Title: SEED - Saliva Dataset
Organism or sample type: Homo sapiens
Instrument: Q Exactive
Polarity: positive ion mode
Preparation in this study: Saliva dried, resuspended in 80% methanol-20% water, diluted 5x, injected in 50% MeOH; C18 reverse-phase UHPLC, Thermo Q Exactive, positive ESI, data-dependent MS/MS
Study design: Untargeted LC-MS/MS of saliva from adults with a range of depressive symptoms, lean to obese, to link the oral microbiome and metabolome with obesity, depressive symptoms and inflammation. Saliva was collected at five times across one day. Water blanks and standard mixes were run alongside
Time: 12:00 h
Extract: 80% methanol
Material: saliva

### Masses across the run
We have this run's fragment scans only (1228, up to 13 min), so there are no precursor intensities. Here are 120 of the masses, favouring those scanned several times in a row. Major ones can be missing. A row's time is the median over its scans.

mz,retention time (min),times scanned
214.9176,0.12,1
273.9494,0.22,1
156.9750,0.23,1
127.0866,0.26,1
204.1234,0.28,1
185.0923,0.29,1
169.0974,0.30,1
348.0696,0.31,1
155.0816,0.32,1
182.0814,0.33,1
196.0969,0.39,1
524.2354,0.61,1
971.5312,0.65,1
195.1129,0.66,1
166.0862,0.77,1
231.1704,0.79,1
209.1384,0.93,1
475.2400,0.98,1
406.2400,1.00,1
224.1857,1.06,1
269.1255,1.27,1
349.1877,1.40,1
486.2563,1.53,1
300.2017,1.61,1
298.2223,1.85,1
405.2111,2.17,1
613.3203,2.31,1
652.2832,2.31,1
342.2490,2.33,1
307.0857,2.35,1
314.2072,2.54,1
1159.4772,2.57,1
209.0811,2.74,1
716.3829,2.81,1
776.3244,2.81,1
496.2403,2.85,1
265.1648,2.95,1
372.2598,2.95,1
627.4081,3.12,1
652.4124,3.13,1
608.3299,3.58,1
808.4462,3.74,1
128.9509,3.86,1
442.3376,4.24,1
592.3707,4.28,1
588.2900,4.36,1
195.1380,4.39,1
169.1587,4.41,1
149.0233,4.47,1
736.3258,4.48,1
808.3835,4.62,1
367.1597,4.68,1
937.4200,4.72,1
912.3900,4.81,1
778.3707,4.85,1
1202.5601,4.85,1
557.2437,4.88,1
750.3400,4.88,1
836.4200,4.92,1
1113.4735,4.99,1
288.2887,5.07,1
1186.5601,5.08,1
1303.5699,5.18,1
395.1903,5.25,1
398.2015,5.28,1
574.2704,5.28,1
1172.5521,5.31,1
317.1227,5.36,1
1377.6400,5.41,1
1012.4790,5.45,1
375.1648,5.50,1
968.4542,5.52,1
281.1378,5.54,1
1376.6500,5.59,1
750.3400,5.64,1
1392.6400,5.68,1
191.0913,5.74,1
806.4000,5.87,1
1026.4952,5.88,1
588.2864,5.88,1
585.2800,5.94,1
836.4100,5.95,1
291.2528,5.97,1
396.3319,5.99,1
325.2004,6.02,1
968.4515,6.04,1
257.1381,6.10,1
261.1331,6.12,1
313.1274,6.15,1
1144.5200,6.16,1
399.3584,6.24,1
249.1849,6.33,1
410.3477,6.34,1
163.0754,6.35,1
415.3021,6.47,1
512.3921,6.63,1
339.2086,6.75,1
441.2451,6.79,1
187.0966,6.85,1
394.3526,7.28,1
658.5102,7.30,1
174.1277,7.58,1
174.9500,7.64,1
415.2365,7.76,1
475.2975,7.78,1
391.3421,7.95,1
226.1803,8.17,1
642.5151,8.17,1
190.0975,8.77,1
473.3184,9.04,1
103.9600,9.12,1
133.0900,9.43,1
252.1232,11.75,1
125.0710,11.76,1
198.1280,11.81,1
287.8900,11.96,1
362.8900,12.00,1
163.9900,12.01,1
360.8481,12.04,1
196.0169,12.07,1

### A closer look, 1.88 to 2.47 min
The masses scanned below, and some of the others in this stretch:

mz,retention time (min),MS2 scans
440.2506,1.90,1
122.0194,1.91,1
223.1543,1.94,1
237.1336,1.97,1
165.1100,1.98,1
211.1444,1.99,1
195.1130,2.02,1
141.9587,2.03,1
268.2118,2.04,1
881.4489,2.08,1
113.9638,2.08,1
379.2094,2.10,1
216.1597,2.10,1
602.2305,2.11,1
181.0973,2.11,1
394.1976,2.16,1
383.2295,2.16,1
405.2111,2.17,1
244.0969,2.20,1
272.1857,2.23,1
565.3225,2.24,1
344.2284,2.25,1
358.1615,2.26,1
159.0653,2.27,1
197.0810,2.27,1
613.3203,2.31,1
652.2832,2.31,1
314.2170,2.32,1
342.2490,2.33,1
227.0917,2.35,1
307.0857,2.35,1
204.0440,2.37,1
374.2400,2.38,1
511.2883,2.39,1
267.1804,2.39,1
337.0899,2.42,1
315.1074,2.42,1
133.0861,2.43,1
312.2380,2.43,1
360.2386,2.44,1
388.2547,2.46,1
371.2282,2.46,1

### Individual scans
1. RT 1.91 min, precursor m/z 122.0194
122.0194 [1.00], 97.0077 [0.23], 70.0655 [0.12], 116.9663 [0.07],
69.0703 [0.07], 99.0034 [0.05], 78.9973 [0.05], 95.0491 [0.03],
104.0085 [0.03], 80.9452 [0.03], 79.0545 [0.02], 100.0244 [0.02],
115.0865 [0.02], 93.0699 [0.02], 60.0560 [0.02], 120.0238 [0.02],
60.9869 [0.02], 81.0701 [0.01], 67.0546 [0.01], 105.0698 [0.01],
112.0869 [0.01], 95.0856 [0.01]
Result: Mass differences fit H2O to 104.0085.

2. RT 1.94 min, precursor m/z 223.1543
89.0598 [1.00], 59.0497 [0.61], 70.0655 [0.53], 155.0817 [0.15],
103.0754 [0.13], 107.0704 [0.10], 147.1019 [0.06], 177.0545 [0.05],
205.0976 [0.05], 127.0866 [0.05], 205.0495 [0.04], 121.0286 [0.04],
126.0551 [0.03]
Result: Low-mass fragments fit 147.1019 C7H15O3+, 107.0704 C4H11O3+, 103.0754 C5H11O2+, 89.0598 C4H9O2+, 70.0655 C4H8N+, 59.0497 C3H7O+.

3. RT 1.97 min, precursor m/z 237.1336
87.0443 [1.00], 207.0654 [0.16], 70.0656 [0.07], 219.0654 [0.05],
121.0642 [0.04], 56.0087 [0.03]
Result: Likely formula C10H20O6 ([M+H]+, ion C10H21O6+). Estimated probability 1.00.
Peak formulas, by exact mass: m/z 121.0642 C8H9O+ | m/z 87.0443 C4H7O2+
Chance of each structure for C10H20O6 [M+H]+: 2-[2-[2-(2-hydroxyethoxy)ethoxy]ethoxy]ethyl acetate, CC(=O)OCCOCCOCCOCCO (in silico): 0.23 | something else: 0.77

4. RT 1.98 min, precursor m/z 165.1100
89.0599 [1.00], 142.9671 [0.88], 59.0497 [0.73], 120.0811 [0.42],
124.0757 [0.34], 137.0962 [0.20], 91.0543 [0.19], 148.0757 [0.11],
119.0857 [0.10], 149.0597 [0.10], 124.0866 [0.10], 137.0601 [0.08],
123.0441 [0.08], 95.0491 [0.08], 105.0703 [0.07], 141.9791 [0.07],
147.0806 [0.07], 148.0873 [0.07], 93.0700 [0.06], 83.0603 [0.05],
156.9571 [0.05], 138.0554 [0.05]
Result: Low-mass fragments fit 89.0599 C4H9O2+.

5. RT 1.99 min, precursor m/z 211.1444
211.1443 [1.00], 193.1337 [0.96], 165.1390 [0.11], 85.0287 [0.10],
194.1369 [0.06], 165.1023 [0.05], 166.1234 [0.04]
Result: Tentatively 8-(1H-imidazol-5-yl)octanoic acid, O=C(O)CCCCCCCc1cnc[nH]1 (C11H18N2O2, [M+H]+). Estimated probability 0.52.
Peak formulas, by exact mass: m/z 211.1443 precursor | m/z 193.1337 C11H17N2O+ (H2O lost) | m/z 166.1234 C10H16NO+ (CH3NO lost) | m/z 165.1390 C10H17N2+ (CH2O2 lost) | m/z 165.1023 C9H13N2O+ (C2H6O lost) | m/z 85.0287 C4H5O2+
Chance of each structure for C11H18N2O2 [M+H]+: 8-(1H-imidazol-5-yl)octanoic acid, O=C(O)CCCCCCCc1cnc[nH]1: 0.52 | something else: 0.48

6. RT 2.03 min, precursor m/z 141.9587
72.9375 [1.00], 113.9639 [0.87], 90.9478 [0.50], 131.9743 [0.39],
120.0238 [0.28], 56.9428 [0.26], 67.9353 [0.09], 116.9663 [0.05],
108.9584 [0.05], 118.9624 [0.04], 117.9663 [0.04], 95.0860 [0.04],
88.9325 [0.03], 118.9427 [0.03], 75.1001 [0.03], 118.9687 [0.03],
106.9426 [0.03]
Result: Reads as inorganic or metal-containing ion. Estimated probability 0.80.

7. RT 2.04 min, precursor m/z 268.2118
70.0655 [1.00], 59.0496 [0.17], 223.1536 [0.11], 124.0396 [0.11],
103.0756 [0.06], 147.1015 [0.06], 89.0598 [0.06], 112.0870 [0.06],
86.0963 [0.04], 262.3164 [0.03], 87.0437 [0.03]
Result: Ion formula probably C12H30NO5+. This spectrum alone may not be enough to confirm it. Estimated probability 0.73.
Peak formulas, by exact mass: m/z 223.1536 C10H23O5+ (C2H7N lost) | m/z 147.1015 C7H15O3+ | m/z 103.0756 C5H11O2+ | m/z 89.0598 C4H9O2+ | m/z 59.0496 C3H7O+

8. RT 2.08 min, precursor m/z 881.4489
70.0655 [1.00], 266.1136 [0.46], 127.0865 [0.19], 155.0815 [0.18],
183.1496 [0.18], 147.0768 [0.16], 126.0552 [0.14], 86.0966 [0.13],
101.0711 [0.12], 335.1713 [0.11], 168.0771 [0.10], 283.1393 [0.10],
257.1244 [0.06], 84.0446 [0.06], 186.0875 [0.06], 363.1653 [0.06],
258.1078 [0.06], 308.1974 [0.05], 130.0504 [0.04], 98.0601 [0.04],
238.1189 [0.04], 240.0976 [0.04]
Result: Low-mass fragments fit 168.0771 C7H10N3O2+, 155.0815 C7H11N2O2+, 147.0768 C5H11N2O3+, 127.0865 C6H11N2O+, 126.0552 C6H8NO2+, 101.0711 C4H9N2O+, 86.0966 C5H12N+, 84.0446 C4H6NO+, 70.0655 C4H8N+.

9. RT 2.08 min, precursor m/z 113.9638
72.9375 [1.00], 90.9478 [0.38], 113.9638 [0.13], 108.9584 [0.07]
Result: Reads as iron adduct ion (FeC2H4NO+). Estimated probability 0.97.

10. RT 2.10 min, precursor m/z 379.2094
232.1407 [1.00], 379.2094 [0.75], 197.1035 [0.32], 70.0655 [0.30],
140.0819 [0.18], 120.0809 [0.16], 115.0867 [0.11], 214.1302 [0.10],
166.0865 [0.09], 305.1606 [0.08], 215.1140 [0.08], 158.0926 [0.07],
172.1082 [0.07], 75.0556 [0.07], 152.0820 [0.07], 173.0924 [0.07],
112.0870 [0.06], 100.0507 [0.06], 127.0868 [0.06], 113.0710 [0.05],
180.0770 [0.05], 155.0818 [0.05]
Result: Likely Gly-Arg-Phe, NCC(=O)NC(CCCN=C(N)N)C(=O)NC(Cc1ccccc1)C(=O)O or a close isomer (C17H26N6O4, [M+H]+). Estimated probability 0.72. Likely class: Polypeptides.
Peak formulas, by exact mass: m/z 379.2094 precursor | m/z 305.1606 C15H21N4O3+ (C2H6N2O lost) | m/z 232.1407 C8H18N5O3+ | m/z 215.1140 C8H15N4O3+ | m/z 214.1302 C8H16N5O2+ | m/z 197.1035 C8H13N4O2+ | m/z 180.0770 C8H10N3O2+ | m/z 173.0924 C7H13N2O3+ | m/z 172.1082 C7H14N3O2+ | m/z 166.0865 C9H12NO2+ | m/z 158.0926 C6H12N3O2+ | m/z 155.0818 C7H11N2O2+ | m/z 152.0820 C7H10N3O+ | m/z 140.0819 C6H10N3O+ | m/z 127.0868 C6H11N2O+ | m/z 120.0809 C8H10N+ | m/z 115.0867 C5H11N2O+ | m/z 113.0710 C5H9N2O+ | m/z 112.0870 C5H10N3+ | m/z 100.0507 C3H6N3O+ | m/z 75.0556 C2H7N2O+ | m/z 70.0655 C4H8N+

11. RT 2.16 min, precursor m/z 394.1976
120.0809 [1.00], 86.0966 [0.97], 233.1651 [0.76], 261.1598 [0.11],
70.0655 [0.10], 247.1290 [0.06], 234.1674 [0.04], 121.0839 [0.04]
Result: [M+H]+ of C19H27N3O6; a weak lead is Ile-Phe-Asp, CCC(C)C(N)C(=O)NC(Cc1ccccc1)C(=O)NC(CC(=O)O)C(=O)O or something close to it. Estimated probability 0.51. Likely class: Carboxylic acids and derivatives.
Peak formulas, by exact mass: m/z 261.1598 C15H21N2O2+ | m/z 247.1290 C10H19N2O5+ | m/z 233.1651 C14H21N2O+ | m/z 120.0809 C8H10N+ | m/z 86.0966 C5H12N+ | m/z 70.0655 C4H8N+

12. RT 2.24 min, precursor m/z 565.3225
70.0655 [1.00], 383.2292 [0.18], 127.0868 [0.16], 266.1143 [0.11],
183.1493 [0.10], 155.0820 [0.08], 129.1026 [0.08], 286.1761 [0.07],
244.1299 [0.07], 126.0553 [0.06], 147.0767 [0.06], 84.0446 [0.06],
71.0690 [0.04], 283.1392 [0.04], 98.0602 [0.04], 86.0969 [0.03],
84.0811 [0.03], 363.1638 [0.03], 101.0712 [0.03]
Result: Low-mass fragments fit 155.0820 C7H11N2O2+, 147.0767 C5H11N2O3+, 129.1026 C6H13N2O+, 127.0868 C6H11N2O+, 126.0553 C6H8NO2+, 84.0446 C4H6NO+, 70.0655 C4H8N+.

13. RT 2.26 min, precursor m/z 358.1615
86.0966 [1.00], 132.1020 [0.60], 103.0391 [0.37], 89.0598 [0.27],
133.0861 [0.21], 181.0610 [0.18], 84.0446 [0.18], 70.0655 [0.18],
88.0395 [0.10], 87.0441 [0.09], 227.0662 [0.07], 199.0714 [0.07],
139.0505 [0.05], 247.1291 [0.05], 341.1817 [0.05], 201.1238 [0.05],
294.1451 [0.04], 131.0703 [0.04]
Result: Ion formula probably C15H24N3O7+. Estimated probability 0.67.
Peak formulas, by exact mass: m/z 294.1451 C14H20N3O4+ (CH2O2 + H2O lost) | m/z 247.1291 C10H19N2O5+ | m/z 227.0662 C9H11N2O5+ | m/z 201.1238 C9H17N2O3+ | m/z 199.0714 C8H11N2O4+ | m/z 181.0610 C8H9N2O3+ | m/z 139.0505 C6H7N2O2+ | m/z 133.0861 C6H13O3+ | m/z 132.1020 C6H14NO2+ | m/z 131.0703 C6H11O3+ | m/z 103.0391 C4H7O3+ | m/z 89.0598 C4H9O2+ | m/z 88.0395 C3H6NO2+ | m/z 87.0441 C4H7O2+ | m/z 86.0966 C5H12N+ | m/z 84.0446 C4H6NO+ | m/z 70.0655 C4H8N+
Chance of each structure for C15H23N3O7 [M+H]+: CCC(C)C(NC(=O)C(CC(=O)O)NC(=O)C1CCC(=O)N1)C(=O)O (in silico): 0.05 | CC(C)CC(NC(=O)C(CC(=O)O)NC(=O)C1CCC(=O)N1)C(=O)O (in silico): 0.05 | something else: 0.90

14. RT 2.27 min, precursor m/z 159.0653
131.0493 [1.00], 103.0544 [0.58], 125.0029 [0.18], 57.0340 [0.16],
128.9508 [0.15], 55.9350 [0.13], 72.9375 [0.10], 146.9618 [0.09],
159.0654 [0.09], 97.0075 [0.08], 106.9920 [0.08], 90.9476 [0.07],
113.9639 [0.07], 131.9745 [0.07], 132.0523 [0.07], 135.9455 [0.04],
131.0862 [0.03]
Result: Ion formula probably C7H11O4+. A better scan would help confirm this. Much of the strong signal is not assigned to this ion.

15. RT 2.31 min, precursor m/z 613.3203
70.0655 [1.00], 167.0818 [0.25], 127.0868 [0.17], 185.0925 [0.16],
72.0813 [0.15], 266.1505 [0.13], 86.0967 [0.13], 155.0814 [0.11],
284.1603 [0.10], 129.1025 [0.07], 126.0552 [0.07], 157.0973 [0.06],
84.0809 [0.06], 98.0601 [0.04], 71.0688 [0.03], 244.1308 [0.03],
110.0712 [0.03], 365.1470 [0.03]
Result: Ion formula probably C27H45N6O10+. Estimated probability 0.69.
Peak formulas, by exact mass: m/z 284.1603 C13H22N3O4+ | m/z 266.1505 C13H20N3O3+ | m/z 185.0925 C8H13N2O3+ | m/z 167.0818 C8H11N2O2+ | m/z 157.0973 C7H13N2O2+ | m/z 155.0814 C7H11N2O2+ | m/z 129.1025 C6H13N2O+ | m/z 127.0868 C6H11N2O+ | m/z 126.0552 C6H8NO2+ | m/z 86.0967 C5H12N+ | m/z 84.0809 C5H10N+ | m/z 72.0813 C4H10N+ | m/z 70.0655 C4H8N+

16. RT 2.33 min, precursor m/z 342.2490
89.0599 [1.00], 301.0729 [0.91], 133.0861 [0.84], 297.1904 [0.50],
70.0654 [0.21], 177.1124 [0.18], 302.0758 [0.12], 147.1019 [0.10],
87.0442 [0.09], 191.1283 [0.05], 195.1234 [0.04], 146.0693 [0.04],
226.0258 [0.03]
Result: Ion formula probably C15H36NO7+. A better scan would help confirm this. Estimated probability 0.77.
Peak formulas, by exact mass: m/z 297.1904 C13H29O7+ (C2H7N lost) | m/z 195.1234 C8H19O5+ | m/z 177.1124 C8H17O4+ | m/z 147.1019 C7H15O3+ | m/z 133.0861 C6H13O3+ | m/z 89.0599 C4H9O2+ | m/z 87.0442 C4H7O2+

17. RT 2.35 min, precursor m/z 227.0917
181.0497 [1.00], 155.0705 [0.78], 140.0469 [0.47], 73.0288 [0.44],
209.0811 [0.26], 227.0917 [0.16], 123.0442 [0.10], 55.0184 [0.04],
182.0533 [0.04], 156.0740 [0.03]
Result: Likely COc1cc(C(=O)CCO)cc(OC)c1O (C11H14O5, [M+H]+). Estimated probability 0.73. Likely class: Organooxygen compounds.
Peak formulas, by exact mass: m/z 227.0917 precursor | m/z 209.0811 C11H13O4+ (H2O lost) | m/z 181.0497 C9H9O4+ (C2H6O lost) | m/z 155.0705 C8H11O3+ (*c1cc(OC)c(O)c(OC)c1) | m/z 140.0469 C7H8O3+• | m/z 123.0442 C7H7O2+ | m/z 73.0288 C3H5O2+ | m/z 55.0184 C3H3O+
Chance of each structure for C11H14O5 [M+H]+: COc1cc(C(=O)CCO)cc(OC)c1O: 0.73 | something else: 0.27

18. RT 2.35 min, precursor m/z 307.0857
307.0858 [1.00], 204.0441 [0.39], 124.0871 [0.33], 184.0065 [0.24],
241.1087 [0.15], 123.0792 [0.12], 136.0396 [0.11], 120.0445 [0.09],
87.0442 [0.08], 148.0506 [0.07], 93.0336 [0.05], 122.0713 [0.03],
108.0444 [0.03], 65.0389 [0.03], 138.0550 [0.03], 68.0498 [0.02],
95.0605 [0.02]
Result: Likely Cc1cc(C)nc(NS(=O)(=O)c2ccc(NC=O)cc2)n1 (C13H14N4O3S, [M+H]+). Estimated probability 0.73. Likely class: Benzene and substituted derivatives.
Peak formulas, by exact mass: m/z 307.0858 precursor | m/z 241.1087 C13H13N4O+ (H2O2S lost) | m/z 204.0441 C6H10N3O3S+ | m/z 184.0065 C7H6NO3S+ (*S(=O)(=O)c1ccc(NC=O)cc1) | m/z 148.0506 C7H6N3O+ | m/z 138.0550 C7H8NO2+ | m/z 136.0396 C7H6NO2+ | m/z 124.0871 C6H10N3+ (*Nc1nc(C)cc(C)n1) | m/z 123.0792 C6H9N3+• | m/z 122.0713 C6H8N3+ (*Nc1nc(C)cc(C)n1) | m/z 120.0445 C7H6NO+ (*c1ccc(NC=O)cc1) | m/z 108.0444 C6H6NO+ | m/z 95.0605 C5H7N2+ | m/z 93.0336 C6H5O+ | m/z 87.0442 C4H7O2+ | m/z 68.0498 C4H6N+ | m/z 65.0389 C5H5+
Chance of each structure for C13H14N4O3S [M+H]+: Cc1cc(C)nc(NS(=O)(=O)c2ccc(NC=O)cc2)n1: 0.73 | something else: 0.27

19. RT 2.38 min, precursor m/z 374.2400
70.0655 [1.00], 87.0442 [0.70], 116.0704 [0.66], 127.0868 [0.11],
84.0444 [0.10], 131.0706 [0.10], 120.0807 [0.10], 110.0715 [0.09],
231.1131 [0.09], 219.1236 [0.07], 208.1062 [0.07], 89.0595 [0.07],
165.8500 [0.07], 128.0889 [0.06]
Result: Tentative formulas, best first: C16H32N5O5+, score 0.52. Top candidate: [M+H]+ of C16H31N5O5. Assuming C16H32N5O5+: peaks explained: 231.1131 C13H15N2O2+, 219.1236 C10H19O5+, 131.0706 C6H11O3+, 127.0868 C6H11N2O+, 120.0807 C8H10N+, 116.0704 C5H10NO2+, 110.0715 C5H8N3+, 89.0595 C4H9O2+, 87.0442 C4H7O2+, 84.0444 C4H6NO+, 70.0655 C4H8N+.

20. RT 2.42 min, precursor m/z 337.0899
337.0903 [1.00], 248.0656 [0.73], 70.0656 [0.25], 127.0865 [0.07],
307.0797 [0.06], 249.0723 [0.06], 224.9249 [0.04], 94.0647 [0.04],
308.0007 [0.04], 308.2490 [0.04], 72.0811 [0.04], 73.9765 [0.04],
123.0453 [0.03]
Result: Low-mass fragments fit 127.0865 C6H11N2O+, 94.0647 C6H8N+, 72.0811 C4H10N+, 70.0656 C4H8N+.

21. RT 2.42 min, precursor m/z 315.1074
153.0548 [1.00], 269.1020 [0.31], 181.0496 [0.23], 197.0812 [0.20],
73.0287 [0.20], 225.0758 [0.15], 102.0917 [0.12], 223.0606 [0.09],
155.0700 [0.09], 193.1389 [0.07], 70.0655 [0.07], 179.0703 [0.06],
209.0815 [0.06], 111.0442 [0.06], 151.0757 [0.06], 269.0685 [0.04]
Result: Ion formula probably C14H19O8+. Estimated probability 0.70.
Peak formulas, by exact mass: m/z 269.1020 C13H17O6+ (CH2O2 lost) | m/z 225.0758 C11H13O5+ (C3H6O3 lost) | m/z 223.0606 C11H11O5+ (C3H8O3 lost) | m/z 209.0815 C11H13O4+ | m/z 197.0812 C10H13O4+ | m/z 181.0496 C9H9O4+ | m/z 179.0703 C10H11O3+ | m/z 155.0700 C8H11O3+ | m/z 153.0548 C8H9O3+ | m/z 151.0757 C9H11O2+ | m/z 111.0442 C6H7O2+ | m/z 73.0287 C3H5O2+

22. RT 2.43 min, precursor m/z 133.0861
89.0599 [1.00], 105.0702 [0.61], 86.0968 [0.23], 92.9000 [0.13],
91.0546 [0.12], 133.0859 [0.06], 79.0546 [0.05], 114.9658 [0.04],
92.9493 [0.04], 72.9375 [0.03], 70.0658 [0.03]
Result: Low-mass fragments fit 89.0599 C4H9O2+.

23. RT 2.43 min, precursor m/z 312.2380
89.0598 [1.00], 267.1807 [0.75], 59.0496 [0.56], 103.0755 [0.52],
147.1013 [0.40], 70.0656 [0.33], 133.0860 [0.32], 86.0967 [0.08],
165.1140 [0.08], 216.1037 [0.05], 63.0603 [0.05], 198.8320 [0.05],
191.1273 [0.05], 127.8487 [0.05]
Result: Ion formula probably C14H34NO6+. A better scan would help confirm this. Estimated probability 0.81.
Peak formulas, by exact mass: m/z 267.1807 C12H27O6+ (C2H7N lost) | m/z 147.1013 C7H15O3+ | m/z 133.0860 C6H13O3+ | m/z 103.0755 C5H11O2+ | m/z 89.0598 C4H9O2+ | m/z 59.0496 C3H7O+

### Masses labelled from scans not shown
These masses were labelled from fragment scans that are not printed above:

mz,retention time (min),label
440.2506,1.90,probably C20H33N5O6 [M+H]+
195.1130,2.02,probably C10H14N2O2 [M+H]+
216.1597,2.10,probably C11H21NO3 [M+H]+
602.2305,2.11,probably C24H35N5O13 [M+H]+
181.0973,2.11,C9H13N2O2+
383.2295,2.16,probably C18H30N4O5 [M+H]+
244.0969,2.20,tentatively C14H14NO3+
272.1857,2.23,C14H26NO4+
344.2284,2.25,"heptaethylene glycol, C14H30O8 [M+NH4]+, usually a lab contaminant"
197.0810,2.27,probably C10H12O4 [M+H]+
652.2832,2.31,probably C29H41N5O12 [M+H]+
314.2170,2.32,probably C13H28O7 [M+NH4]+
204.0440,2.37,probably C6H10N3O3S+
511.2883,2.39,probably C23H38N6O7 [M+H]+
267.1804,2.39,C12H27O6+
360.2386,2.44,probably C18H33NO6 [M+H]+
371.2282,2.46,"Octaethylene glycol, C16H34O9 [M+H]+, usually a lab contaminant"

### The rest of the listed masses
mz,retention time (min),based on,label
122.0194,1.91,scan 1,unknown
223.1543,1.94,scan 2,unknown
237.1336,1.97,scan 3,probably C10H20O6 [M+H]+
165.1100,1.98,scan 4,unknown
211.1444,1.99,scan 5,"tentatively 8-(1H-imidazol-5-yl)octanoic acid, C11H18N2O2 [M+H]+"
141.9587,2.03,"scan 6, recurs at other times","probably an inorganic or metal-containing ion (perhaps background, or a peak's tail)"
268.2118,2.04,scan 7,tentatively C12H30NO5+
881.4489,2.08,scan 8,unknown
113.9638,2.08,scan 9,probably an iron adduct ion
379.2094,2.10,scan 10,"likely Gly-Arg-Phe or an isomer, C17H26N6O4 [M+H]+"
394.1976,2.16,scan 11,"tentatively Ile-Phe-Asp or an isomer, C19H27N3O6 [M+H]+"
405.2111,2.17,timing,probably [M+Na]+ of the molecule that gives 383.2295 (C18H30N4O5)
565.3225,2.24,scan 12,unknown
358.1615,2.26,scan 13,tentatively C15H24N3O7+
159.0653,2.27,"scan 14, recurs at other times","tentatively C7H11O4+ (the spectrum may be mixed) (perhaps background, or a peak's tail)"
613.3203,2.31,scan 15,tentatively C27H45N6O10+
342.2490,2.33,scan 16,tentatively C15H36NO7+
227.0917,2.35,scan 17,"likely COc1cc(C(=O)CCO)cc(OC)c1O, C11H14O5 [M+H]+"
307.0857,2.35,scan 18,"likely Cc1cc(C)nc(NS(=O)(=O)c2ccc(NC=O)cc2)n1, C13H14N4O3S [M+H]+"
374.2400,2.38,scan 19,unknown
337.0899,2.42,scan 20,unknown
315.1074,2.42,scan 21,tentatively C14H19O8+
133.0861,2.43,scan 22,unknown
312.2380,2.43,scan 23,tentatively C14H34NO6+
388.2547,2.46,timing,"probably [M+NH4]+ of the molecule that gives 371.2282 (Octaethylene glycol), usually a lab contaminant"

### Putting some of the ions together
- At 2.16 min, 2 masses probably come from one molecule, C18H30N4O5: 383.2295 [M+H]+ and 405.2111 [M+Na]+.
- At 2.46 min, 2 masses probably come from one molecule, Octaethylene glycol (C16H34O9), usually a lab contaminant: 371.2282 [M+H]+ and 388.2547 [M+NH4]+.